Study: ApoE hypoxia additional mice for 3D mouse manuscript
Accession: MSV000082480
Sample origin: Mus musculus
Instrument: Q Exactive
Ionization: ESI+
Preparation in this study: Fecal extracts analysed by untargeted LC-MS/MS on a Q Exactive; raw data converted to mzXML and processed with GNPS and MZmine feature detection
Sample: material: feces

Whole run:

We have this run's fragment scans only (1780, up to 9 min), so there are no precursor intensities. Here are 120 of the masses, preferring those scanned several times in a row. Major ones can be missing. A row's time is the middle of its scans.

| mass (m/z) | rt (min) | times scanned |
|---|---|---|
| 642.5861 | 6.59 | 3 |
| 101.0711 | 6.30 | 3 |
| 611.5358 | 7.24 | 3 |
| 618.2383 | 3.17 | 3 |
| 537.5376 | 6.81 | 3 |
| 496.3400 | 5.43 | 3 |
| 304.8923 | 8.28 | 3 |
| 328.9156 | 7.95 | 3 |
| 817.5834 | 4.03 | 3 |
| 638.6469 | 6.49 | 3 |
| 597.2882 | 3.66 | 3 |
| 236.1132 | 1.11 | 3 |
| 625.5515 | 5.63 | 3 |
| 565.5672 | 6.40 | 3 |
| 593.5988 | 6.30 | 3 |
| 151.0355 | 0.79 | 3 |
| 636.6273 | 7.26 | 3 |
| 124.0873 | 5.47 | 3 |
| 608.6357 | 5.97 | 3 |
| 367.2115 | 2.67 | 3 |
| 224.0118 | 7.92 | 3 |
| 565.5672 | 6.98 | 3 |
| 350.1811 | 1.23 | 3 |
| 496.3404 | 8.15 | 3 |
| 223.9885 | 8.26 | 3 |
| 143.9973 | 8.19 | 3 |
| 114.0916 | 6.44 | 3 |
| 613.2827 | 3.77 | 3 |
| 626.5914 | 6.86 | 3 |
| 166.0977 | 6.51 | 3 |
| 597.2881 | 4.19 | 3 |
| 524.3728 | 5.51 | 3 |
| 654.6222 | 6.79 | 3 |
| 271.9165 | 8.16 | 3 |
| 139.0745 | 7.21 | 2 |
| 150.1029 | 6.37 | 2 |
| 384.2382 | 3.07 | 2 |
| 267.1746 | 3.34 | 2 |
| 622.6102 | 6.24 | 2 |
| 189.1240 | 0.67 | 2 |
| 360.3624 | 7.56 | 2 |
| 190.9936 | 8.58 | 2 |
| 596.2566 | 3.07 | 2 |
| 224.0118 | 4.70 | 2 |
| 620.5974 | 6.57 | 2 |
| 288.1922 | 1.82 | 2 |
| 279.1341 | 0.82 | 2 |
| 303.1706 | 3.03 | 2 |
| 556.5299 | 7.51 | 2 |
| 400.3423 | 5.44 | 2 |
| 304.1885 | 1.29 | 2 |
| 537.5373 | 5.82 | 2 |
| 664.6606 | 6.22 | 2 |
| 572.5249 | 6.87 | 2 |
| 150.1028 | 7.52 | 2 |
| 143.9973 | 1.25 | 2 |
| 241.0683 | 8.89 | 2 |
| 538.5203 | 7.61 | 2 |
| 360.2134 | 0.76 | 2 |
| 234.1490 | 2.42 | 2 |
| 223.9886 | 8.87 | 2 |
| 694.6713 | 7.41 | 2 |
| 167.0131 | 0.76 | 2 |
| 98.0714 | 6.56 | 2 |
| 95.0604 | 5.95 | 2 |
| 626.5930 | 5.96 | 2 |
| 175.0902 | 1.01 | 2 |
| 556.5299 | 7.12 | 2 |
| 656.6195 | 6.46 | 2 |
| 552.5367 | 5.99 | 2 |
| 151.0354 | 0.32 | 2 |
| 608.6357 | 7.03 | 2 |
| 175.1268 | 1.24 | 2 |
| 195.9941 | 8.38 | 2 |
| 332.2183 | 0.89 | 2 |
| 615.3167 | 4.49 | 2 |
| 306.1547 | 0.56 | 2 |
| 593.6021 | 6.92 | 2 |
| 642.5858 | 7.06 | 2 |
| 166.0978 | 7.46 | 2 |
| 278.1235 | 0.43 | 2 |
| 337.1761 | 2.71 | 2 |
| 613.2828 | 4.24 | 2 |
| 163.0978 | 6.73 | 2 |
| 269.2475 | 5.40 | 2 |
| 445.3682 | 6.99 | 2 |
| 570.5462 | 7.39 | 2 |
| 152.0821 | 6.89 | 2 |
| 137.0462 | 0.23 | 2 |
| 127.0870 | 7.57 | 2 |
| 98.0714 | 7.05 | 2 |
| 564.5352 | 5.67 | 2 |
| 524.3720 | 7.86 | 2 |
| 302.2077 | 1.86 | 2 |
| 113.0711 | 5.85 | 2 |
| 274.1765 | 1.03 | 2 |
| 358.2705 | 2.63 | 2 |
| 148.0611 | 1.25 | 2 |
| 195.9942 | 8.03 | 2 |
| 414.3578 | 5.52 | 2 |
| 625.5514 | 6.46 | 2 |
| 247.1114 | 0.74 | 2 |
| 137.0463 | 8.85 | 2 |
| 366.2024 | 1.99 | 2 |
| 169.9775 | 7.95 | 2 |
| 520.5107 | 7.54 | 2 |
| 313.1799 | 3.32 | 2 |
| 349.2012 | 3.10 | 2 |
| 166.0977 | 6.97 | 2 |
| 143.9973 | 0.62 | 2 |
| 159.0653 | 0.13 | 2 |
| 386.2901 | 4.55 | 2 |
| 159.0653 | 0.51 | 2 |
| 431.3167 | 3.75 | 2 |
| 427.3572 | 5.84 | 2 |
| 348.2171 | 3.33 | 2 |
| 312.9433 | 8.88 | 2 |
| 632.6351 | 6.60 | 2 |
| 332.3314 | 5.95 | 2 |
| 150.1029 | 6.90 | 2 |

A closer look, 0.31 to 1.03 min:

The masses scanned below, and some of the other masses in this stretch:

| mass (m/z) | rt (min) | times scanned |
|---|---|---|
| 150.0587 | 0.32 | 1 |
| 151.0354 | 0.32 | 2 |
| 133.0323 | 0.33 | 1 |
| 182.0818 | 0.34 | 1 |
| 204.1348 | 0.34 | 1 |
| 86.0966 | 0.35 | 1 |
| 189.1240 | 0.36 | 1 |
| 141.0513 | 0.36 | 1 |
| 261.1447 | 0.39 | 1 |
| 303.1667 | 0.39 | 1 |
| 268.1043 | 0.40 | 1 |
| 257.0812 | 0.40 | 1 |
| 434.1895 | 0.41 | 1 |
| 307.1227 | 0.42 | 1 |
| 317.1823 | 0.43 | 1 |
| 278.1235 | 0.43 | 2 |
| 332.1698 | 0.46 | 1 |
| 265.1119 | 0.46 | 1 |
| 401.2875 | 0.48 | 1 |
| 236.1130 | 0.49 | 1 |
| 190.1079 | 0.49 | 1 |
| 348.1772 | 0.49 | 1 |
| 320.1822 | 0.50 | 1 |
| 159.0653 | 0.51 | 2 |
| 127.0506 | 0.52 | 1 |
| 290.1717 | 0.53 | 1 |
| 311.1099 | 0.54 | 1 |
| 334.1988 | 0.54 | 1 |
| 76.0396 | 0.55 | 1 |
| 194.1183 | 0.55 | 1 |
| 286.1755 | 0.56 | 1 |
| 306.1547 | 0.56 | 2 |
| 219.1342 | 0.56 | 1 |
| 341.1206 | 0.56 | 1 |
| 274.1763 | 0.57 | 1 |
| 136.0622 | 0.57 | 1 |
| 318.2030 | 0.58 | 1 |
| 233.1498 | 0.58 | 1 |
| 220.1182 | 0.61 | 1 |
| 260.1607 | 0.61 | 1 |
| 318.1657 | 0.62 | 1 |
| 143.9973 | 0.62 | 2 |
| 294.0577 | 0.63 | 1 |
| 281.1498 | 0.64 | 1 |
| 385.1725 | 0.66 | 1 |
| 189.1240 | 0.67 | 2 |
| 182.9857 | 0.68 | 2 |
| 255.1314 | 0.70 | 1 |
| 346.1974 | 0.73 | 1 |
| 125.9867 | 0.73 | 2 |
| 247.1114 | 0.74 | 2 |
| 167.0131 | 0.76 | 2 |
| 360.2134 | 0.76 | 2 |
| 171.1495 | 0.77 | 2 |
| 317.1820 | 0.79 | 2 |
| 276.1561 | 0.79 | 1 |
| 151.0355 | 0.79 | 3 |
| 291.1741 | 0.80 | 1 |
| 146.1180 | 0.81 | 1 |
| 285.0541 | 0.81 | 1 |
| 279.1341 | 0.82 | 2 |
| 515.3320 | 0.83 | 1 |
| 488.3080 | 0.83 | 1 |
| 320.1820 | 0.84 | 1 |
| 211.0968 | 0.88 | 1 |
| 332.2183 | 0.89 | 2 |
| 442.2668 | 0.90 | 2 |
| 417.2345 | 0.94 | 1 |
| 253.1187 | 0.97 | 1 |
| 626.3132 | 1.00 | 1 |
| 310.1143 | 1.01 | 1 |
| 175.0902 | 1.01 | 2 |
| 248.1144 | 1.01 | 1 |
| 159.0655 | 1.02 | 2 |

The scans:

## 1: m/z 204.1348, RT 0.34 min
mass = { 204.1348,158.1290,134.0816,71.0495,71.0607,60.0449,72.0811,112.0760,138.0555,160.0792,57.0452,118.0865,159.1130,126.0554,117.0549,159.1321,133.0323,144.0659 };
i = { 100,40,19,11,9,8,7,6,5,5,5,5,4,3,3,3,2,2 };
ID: Peaks explained: 158.1290 C7H16N3O+, 134.0816 C5H12NO3+, 71.0495 C4H7O+. C8H18N3O3+; most likely C8H17N3O3 as [M+H]+. No structure assigned. Confidence 0.97.
Possible structures for C8H17N3O3 [M+H]+ (probability):
CN=C(NC)NCCCC(O)C(=O)O (in silico) 0.20
not listed 0.80

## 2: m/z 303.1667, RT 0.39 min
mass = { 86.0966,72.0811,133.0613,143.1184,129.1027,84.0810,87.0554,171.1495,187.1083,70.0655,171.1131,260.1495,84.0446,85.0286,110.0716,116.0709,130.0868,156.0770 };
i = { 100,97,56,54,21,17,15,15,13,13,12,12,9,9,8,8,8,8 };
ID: Assigned product ions: 86.0966 C5H12N+, 72.0811 C4H10N+. C12H23N4O5+; most likely C12H22N4O5 as [M+H]+. No structure assigned. Confidence 0.98. Likely class: Polypeptides.

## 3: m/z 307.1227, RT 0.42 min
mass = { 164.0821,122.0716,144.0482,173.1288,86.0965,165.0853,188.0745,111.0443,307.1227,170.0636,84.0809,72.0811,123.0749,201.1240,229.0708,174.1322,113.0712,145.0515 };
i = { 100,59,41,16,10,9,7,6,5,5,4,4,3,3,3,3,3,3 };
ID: Assigned product ions: 164.0821 C8H10N3O+, 144.0482 C6H10NOS+, 122.0716 C6H8N3+. C14H19N4O2S+; most likely C14H19N4O2S as [M]+. No structure assigned. Confidence 0.95. Likely class: Diazines.
Possible structures for C14H19N4O2S [M]+ (probability):
CC(=O)Nc1nc(C)ncc1C[n+]1csc(CCO)c1C (in silico) 0.20
CC(=O)OCCc1sc[n+](Cc2cnc(C)nc2N)c1C 0.07
not listed 0.73

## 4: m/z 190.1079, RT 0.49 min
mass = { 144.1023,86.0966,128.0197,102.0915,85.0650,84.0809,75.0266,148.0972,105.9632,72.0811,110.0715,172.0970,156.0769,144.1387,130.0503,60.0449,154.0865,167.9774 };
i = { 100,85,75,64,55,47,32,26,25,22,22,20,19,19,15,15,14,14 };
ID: The ion is C8H16NO4+. Confidence 0.99. Likely class: Carboxylic acids and derivatives.

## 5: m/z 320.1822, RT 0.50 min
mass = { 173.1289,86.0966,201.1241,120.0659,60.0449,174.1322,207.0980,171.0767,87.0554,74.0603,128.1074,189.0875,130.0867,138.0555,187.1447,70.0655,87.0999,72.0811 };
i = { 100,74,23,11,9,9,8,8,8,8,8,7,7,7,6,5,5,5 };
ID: Fragments: 173.1289 C8H17N2O2+, 86.0966 C5H12N+. C13H26N3O6+; most likely C13H25N3O6 as [M+H]+. No structure assigned. Confidence 0.95.

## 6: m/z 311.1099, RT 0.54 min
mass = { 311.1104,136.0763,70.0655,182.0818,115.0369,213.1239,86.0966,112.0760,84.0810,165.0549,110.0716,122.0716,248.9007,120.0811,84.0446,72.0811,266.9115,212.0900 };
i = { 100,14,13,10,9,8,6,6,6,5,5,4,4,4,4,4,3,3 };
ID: Low-mass fragments fit 112.0760 C6H10NO+, 110.0716 C5H8N3+, 86.0966 C5H12N+, 84.0810 C5H10N+, 70.0655 C4H8N+. Commonly read as 110.0716 (histidine immonium), 86.0966 (leucine or isoleucine immonium), 84.0810 (lysine or pipecolate immonium), though other structures fit. Ranked ion formulas (unconfirmed): C11H15N6O5+ 0.38. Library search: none.

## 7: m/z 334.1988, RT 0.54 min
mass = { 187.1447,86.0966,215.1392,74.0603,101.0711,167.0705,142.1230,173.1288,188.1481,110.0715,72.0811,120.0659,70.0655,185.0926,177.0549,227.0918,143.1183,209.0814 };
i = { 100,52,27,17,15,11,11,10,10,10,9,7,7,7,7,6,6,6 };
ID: Fragments: 215.1392 C10H19N2O3+, 187.1447 C9H19N2O2+, 86.0966 C5H12N+. C14H28N3O6+; most likely C14H27N3O6 as [M+H]+. No structure assigned. Confidence 0.95. Likely class: Polypeptides.
Possible structures for C14H27N3O6 [M+H]+ (probability):
Thr-Leu-Thr, CC(C)CC(NC(=O)C(N)C(C)O)C(=O)NC(C(=O)O)C(C)O 0.19
Thr-Ile-Thr, CCC(C)C(NC(=O)C(N)C(C)O)C(=O)NC(C(=O)O)C(C)O 0.11
not listed 0.70

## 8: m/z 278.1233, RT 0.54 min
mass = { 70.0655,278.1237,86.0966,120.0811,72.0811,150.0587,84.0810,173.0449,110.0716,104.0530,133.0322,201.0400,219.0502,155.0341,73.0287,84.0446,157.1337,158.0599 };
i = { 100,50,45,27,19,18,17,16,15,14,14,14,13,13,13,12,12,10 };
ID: Neutral losses: C3H9N to 219.0502. Ion formula probably C11H20NO7+. The call may need more than this one scan. Confidence 0.60.
Possible structures for C11H20NO7 [M]+ (probability):
C[N+](C)(C)CCOC(=O)CC(O)(CC(=O)O)C(=O)O 0.16
C[N+](C)(C)CCOC(=O)C(O)(CC(=O)O)CC(=O)O 0.06
C[N+](C)(C)CCOC(=O)CC(C(=O)O)C(O)C(=O)O 0.06
C[N+](C)(C)CCOC(=O)C(O)C(CC(=O)O)C(=O)O 0.04
not listed 0.68

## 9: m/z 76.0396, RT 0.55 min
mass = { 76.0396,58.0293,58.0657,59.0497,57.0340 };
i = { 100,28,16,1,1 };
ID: Neutral losses: H2O to 58.0293. [M+H]+ of C2H5NO2, probably Glycine, NCC(=O)O. Confidence 0.76.
Possible structures for C2H5NO2 [M+H]+ (probability):
Glycine, NCC(=O)O 0.76
2-hydroxyacetamide, NC(=O)CO 0.03
not listed 0.21

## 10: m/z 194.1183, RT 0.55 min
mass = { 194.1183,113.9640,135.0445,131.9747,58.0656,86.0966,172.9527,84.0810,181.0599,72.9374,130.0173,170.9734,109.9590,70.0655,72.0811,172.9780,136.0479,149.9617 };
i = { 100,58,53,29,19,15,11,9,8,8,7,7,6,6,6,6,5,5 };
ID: Neutral losses: C3H9N to 135.0445. Assigned ions: 135.0445 C8H7O2+, 86.0966 C5H12N+, 58.0656 C3H8N+. C11H16NO2+; most likely C11H15NO2 as [M+H]+. No structure assigned.

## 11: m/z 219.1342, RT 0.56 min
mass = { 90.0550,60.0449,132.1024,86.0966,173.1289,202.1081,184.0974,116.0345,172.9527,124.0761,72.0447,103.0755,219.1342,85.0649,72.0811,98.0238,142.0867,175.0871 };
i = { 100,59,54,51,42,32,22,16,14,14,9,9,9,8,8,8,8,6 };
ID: Neutral losses: NH3 to 202.1081, H2O + NH3 to 184.0974, CH2O2 to 173.1289. Peaks explained: 132.1024 C6H14NO2+, 90.0550 C3H8NO2+, 86.0966 C5H12N+, 60.0449 C2H6NO+. [M+H]+ of C9H18N2O4; a weak lead is Serylleucine, CC(C)CC(NC(=O)C(N)CO)C(=O)O or something close to it. Confidence 0.64. Likely class: Carboxylic acids and derivatives.
Possible structures for C9H18N2O4 [M+H]+ (probability):
Serylleucine, CC(C)CC(NC(=O)C(N)CO)C(=O)O 0.20
Ser-Ile, CCC(C)C(NC(=O)C(N)CO)C(=O)O 0.19
not listed 0.61

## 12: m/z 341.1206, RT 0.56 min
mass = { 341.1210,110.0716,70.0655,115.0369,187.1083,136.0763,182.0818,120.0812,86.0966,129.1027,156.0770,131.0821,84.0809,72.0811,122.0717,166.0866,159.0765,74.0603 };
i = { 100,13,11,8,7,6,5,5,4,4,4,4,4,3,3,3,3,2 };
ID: Ranked ion formulas (unconfirmed): C12H17N6O6+ 0.60. Top candidate: [M+H]+ of C12H16N6O6. If C12H17N6O6+: assigned product ions: 187.1083 C8H15N2O3+, 110.0716 C5H8N3+, 70.0655 C4H8N+. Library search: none.

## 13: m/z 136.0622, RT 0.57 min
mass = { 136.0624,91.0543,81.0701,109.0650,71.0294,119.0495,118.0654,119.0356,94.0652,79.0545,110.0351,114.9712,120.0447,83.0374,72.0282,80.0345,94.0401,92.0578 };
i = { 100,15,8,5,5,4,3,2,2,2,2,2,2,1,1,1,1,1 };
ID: Neutral losses: NH3 to 119.0356. Fragment formulas: 119.0356 C5H3N4+, 94.0401 C4H4N3+. Ion formula probably C5H6N5+.

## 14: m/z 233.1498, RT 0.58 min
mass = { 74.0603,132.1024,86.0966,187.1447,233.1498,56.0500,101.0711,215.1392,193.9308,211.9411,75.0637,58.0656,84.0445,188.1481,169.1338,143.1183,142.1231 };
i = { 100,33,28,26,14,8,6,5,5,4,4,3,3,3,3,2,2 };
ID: Neutral losses: CH2O2 to 187.1447. Fragments: 187.1447 C9H19N2O2+, 132.1024 C6H14NO2+, 86.0966 C5H12N+, 74.0603 C3H8NO+. C10H21N2O4+; most likely C10H20N2O4 as [M+H]+. No structure assigned. Confidence 0.98. Likely class: Carboxylic acids and derivatives.

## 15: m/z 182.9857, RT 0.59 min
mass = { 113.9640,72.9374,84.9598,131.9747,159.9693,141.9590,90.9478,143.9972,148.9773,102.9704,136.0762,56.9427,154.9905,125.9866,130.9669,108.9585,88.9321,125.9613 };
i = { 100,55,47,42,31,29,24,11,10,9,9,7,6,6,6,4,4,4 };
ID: Reads as inorganic or metal-containing ion. Confidence 0.80.

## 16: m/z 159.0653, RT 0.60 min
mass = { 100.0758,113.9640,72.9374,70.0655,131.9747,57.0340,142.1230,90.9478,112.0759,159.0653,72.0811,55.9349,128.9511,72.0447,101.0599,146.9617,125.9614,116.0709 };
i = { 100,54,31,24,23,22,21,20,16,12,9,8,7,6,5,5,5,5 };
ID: Low-mass fragments fit 101.0599 C5H9O2+, 57.0340 C3H5O+. No formula scored well. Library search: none.

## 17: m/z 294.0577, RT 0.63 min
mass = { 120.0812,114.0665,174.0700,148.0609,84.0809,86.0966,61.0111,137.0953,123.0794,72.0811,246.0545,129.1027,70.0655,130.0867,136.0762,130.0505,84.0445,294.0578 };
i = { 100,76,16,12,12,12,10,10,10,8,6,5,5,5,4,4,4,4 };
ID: Ranked ion formulas (unconfirmed): C9H16N3O4S2+ 0.50. Top candidate: [M+H]+ of C9H15N3O4S2. If C9H16N3O4S2+: fragment formulas: 174.0700 C6H12N3OS+, 148.0609 C5H10NO4+, 120.0812 C8H10N+, 114.0665 C4H8N3O+, 86.0966 C5H12N+, 84.0809 C5H10N+. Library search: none.

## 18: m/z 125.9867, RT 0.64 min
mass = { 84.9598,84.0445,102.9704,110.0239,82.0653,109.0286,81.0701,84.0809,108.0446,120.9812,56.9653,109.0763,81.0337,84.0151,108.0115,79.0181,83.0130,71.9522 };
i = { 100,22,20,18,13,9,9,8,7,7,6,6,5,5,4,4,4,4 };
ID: Likely calcium adduct ion: CaC3H4NO2+. Confidence 0.65.

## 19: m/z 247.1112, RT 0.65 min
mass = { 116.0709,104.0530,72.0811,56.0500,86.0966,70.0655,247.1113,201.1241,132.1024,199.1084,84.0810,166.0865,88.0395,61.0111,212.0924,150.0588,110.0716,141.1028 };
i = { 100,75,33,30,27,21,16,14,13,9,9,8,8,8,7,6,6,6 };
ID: Assigned product ions: 116.0709 C5H10NO2+, 104.0530 C4H10NS+. Likely Methionylproline, CSCCC(N)C(=O)N1CCCC1C(=O)O or a close isomer (C10H18N2O3S, [M+H]+). Confidence 0.70.

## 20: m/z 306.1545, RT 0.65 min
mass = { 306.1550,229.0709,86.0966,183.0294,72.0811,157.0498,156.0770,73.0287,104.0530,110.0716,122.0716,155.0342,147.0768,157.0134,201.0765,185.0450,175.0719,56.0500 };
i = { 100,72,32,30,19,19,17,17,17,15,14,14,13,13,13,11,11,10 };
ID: Ion formula probably C13H24NO7+. This scan alone may not settle the call. Confidence 0.64.

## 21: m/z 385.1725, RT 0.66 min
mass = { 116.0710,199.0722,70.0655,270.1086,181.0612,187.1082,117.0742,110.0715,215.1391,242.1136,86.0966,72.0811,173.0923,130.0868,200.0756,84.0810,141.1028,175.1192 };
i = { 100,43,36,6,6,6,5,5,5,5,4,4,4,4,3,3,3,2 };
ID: Peaks explained: 270.1086 C11H16N3O5+, 199.0722 C8H11N2O4+, 116.0710 C5H10NO2+, 70.0655 C4H8N+. C16H25N4O7+; most likely C16H24N4O7 as [M+H]+. No structure assigned. Confidence 0.77.

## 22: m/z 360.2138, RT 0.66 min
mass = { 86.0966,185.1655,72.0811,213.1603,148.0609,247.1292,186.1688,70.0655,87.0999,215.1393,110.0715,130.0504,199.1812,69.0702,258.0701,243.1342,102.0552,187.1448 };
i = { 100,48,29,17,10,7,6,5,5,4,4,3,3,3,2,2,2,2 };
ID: Fragment formulas: 185.1655 C10H21N2O+, 86.0966 C5H12N+, 72.0811 C4H10N+. C16H30N3O6+; most likely C16H29N3O6 as [M+H]+. No structure assigned. Confidence 0.96. Likely class: Polypeptides.
Possible structures for C16H29N3O6 [M+H]+ (probability):
Ile-Val-Glu, CCC(C)C(N)C(=O)NC(C(=O)NC(CCC(=O)O)C(=O)O)C(C)C 0.48
Leu-Val-Glu, CC(C)CC(N)C(=O)NC(C(=O)NC(CCC(=O)O)C(=O)O)C(C)C 0.06
Val-Ile-Glu, CCC(C)C(NC(=O)C(N)C(C)C)C(=O)NC(CCC(=O)O)C(=O)O 0.04
not listed 0.42

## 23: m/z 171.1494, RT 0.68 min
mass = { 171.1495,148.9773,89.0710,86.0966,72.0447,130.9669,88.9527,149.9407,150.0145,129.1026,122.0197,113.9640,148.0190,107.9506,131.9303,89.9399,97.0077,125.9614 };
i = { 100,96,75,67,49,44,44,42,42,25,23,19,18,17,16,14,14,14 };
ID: Neutral losses: C3H6 to 129.1026. Assigned product ions: 129.1026 C6H13N2O+, 89.0710 C3H9N2O+, 86.0966 C5H12N+, 72.0447 C3H6NO+. The ion is C9H19N2O+. Some main peaks are unassigned, so the spectrum may be mixed.

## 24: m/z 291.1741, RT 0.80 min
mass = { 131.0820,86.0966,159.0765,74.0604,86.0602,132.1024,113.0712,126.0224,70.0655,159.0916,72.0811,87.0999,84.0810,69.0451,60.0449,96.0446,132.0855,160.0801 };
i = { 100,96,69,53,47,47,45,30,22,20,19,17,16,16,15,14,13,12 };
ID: Ranked ion formulas (unconfirmed): C13H27N2O3S+ 0.89. Top candidate: [M+H]+ of C13H26N2O3S. If C13H27N2O3S+: fragments: 159.0765 C6H11N2O3+, 131.0820 C5H11N2O2+, 86.0966 C5H12N+. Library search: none.

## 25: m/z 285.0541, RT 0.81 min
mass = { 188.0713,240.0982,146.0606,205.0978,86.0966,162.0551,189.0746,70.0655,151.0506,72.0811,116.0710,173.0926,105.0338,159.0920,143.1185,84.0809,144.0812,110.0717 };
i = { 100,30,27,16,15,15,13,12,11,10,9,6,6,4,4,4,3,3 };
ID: Neutral losses: SO3 to 205.0978. Assigned product ions: 188.0713 C11H10NO2+, 146.0606 C9H8NO+. [M+H]+ of C11H12N2O5S, probably 3-(1H-indol-3-yl)-2-(sulfoamino)propanoic acid, O=C(O)C(Cc1c[nH]c2ccccc12)NS(=O)(=O)O. Confidence 0.72.
Possible structures for C11H12N2O5S [M+H]+ (probability):
3-(1H-indol-3-yl)-2-(sulfoamino)propanoic acid, O=C(O)C(Cc1c[nH]c2ccccc12)NS(=O)(=O)O 0.72
not listed 0.28

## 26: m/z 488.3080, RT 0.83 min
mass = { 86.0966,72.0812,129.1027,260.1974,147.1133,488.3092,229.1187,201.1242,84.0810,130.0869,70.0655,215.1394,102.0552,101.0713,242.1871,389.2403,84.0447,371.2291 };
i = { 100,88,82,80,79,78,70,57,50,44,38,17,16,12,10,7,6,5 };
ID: Fragment formulas: 260.1974 C12H26N3O3+, 229.1187 C10H17N2O4+, 147.1133 C6H15N2O2+, 129.1027 C6H13N2O+, 86.0966 C5H12N+, 72.0812 C4H10N+. C22H42N5O7+; most likely C22H41N5O7 as [M+H]+. No structure assigned. Confidence 1.00. Likely class: Polypeptides.

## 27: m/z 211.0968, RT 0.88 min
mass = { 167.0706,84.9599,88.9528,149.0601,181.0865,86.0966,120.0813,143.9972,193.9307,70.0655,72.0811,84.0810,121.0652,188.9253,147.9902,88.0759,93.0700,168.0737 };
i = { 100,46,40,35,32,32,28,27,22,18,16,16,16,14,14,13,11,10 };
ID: Neutral losses: CH2O to 181.0865. Low-mass fragments fit 121.0652 C8H9O+, 120.0813 C8H10N+, 88.0759 C4H10NO+, 72.0811 C4H10N+, 70.0655 C4H8N+. Commonly read as 120.0813 (phenylalanine immonium), 70.0655 (proline immonium), though other structures fit. No formula scored well. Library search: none.

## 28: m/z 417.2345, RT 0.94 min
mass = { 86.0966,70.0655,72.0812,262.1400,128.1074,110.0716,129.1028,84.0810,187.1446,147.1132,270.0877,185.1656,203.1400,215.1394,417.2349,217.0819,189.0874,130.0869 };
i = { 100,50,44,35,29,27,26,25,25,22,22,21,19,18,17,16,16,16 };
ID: Assigned product ions: 86.0966 C5H12N+, 70.0655 C4H8N+. Ion formula probably C18H33N4O7+. Confidence 0.56.

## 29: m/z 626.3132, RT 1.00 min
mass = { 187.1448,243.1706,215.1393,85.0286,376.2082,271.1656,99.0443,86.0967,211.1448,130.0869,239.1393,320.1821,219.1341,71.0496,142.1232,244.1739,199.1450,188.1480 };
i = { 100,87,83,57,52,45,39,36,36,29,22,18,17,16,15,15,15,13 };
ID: Low-mass fragments fit 130.0869 C6H12NO2+, 99.0443 C5H7O2+, 86.0967 C5H12N+, 85.0286 C4H5O2+, 71.0496 C4H7O+. Commonly read as 86.0967 (leucine or isoleucine immonium), though other structures fit. Ranked ion formulas (unconfirmed): C26H48N3O14+ 0.10. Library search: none.

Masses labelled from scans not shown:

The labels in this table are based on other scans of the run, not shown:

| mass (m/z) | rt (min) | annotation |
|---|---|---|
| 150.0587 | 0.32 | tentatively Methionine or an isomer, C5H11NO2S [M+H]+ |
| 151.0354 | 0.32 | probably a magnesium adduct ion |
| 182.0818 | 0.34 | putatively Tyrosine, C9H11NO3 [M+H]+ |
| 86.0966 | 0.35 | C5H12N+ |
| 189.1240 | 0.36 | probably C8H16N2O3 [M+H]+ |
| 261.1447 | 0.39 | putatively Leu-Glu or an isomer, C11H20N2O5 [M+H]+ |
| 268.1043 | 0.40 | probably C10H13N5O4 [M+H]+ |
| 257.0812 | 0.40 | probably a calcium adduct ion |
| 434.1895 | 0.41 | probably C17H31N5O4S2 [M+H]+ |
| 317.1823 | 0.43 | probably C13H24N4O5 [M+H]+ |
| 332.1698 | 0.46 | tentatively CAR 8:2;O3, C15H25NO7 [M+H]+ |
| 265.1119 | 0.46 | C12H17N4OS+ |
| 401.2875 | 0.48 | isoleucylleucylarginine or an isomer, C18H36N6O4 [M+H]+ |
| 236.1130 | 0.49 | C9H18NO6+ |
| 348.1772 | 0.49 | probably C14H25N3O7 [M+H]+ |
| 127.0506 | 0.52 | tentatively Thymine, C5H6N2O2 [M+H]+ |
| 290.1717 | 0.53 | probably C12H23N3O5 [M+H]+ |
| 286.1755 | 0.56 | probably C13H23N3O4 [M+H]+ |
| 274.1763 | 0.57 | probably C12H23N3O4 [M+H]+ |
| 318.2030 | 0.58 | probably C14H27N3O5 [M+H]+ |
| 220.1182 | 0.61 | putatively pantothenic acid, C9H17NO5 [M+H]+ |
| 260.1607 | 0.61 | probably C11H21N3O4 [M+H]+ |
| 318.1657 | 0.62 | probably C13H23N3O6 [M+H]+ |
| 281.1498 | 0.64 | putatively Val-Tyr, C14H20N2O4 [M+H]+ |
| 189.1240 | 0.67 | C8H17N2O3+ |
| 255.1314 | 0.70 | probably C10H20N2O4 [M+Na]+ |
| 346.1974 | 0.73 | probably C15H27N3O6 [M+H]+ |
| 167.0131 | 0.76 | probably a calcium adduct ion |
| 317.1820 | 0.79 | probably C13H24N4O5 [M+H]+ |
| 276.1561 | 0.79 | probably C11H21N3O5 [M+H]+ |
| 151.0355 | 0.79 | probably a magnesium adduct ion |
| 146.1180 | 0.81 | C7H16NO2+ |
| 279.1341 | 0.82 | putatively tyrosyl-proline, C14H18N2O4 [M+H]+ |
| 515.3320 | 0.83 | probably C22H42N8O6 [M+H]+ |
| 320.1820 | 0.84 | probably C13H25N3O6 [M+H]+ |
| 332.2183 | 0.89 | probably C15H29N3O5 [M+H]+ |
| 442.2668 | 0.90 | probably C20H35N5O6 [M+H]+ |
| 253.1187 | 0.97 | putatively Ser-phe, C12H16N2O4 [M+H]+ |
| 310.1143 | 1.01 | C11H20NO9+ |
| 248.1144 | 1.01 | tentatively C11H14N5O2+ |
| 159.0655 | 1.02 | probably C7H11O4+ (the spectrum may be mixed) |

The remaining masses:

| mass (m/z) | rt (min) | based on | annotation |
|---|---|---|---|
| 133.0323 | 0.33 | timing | probably [M+H-NH3]+ of the molecule that gives 150.0587 (tentatively Methionine or an isomer) |
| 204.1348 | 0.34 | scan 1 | probably C8H17N3O3 [M+H]+ |
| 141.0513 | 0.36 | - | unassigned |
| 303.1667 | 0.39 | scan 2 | probably C12H22N4O5 [M+H]+ |
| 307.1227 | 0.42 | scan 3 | probably C14H19N4O2S [M]+ |
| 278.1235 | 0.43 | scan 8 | tentatively C11H20NO7+ |
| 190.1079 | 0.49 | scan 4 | C8H16NO4+ |
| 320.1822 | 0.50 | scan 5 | probably C13H25N3O6 [M+H]+ |
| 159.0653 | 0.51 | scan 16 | unassigned |
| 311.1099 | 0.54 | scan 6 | unassigned |
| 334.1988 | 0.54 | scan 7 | probably C14H27N3O6 [M+H]+ |
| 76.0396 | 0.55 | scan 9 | likely Glycine, C2H5NO2 [M+H]+ |
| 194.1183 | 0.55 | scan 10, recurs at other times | probably C11H15NO2 [M+H]+ (perhaps background, or a peak's tail) |
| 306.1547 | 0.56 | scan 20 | tentatively C13H24NO7+ |
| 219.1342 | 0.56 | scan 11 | tentatively Serylleucine or an isomer, C9H18N2O4 [M+H]+ |
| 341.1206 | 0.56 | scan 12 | unassigned |
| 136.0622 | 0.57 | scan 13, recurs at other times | tentatively C5H6N5+ (perhaps background, or a peak's tail) |
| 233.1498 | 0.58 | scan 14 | probably C10H20N2O4 [M+H]+ |
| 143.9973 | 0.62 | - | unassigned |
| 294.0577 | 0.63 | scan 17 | unassigned |
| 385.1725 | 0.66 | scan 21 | probably C16H24N4O7 [M+H]+ |
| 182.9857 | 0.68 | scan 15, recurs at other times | probably an inorganic or metal-containing ion (perhaps background, or a peak's tail) |
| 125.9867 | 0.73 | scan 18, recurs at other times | probably a calcium adduct ion (perhaps background, or a peak's tail) |
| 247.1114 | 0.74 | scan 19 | likely Methionylproline or an isomer, C10H18N2O3S [M+H]+ |
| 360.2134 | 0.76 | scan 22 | probably C16H29N3O6 [M+H]+ |
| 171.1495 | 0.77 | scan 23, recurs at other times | probably C9H19N2O+ (the spectrum may be mixed) (perhaps background, or a peak's tail) |
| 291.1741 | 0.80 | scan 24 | unassigned |
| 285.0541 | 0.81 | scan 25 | likely 3-(1H-indol-3-yl)-2-(sulfoamino)propanoic acid, C11H12N2O5S [M+H]+ |
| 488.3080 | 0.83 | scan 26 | probably C22H41N5O7 [M+H]+ |
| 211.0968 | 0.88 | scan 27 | unassigned |
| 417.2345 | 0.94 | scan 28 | tentatively C18H33N4O7+ |
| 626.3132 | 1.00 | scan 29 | unassigned |
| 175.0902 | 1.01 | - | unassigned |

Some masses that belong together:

- At 0.32 min, 2 masses probably come from one molecule, tentatively Methionine or an isomer (C5H11NO2S): 150.0587 [M+H]+ and 133.0323 [M+H-NH3]+.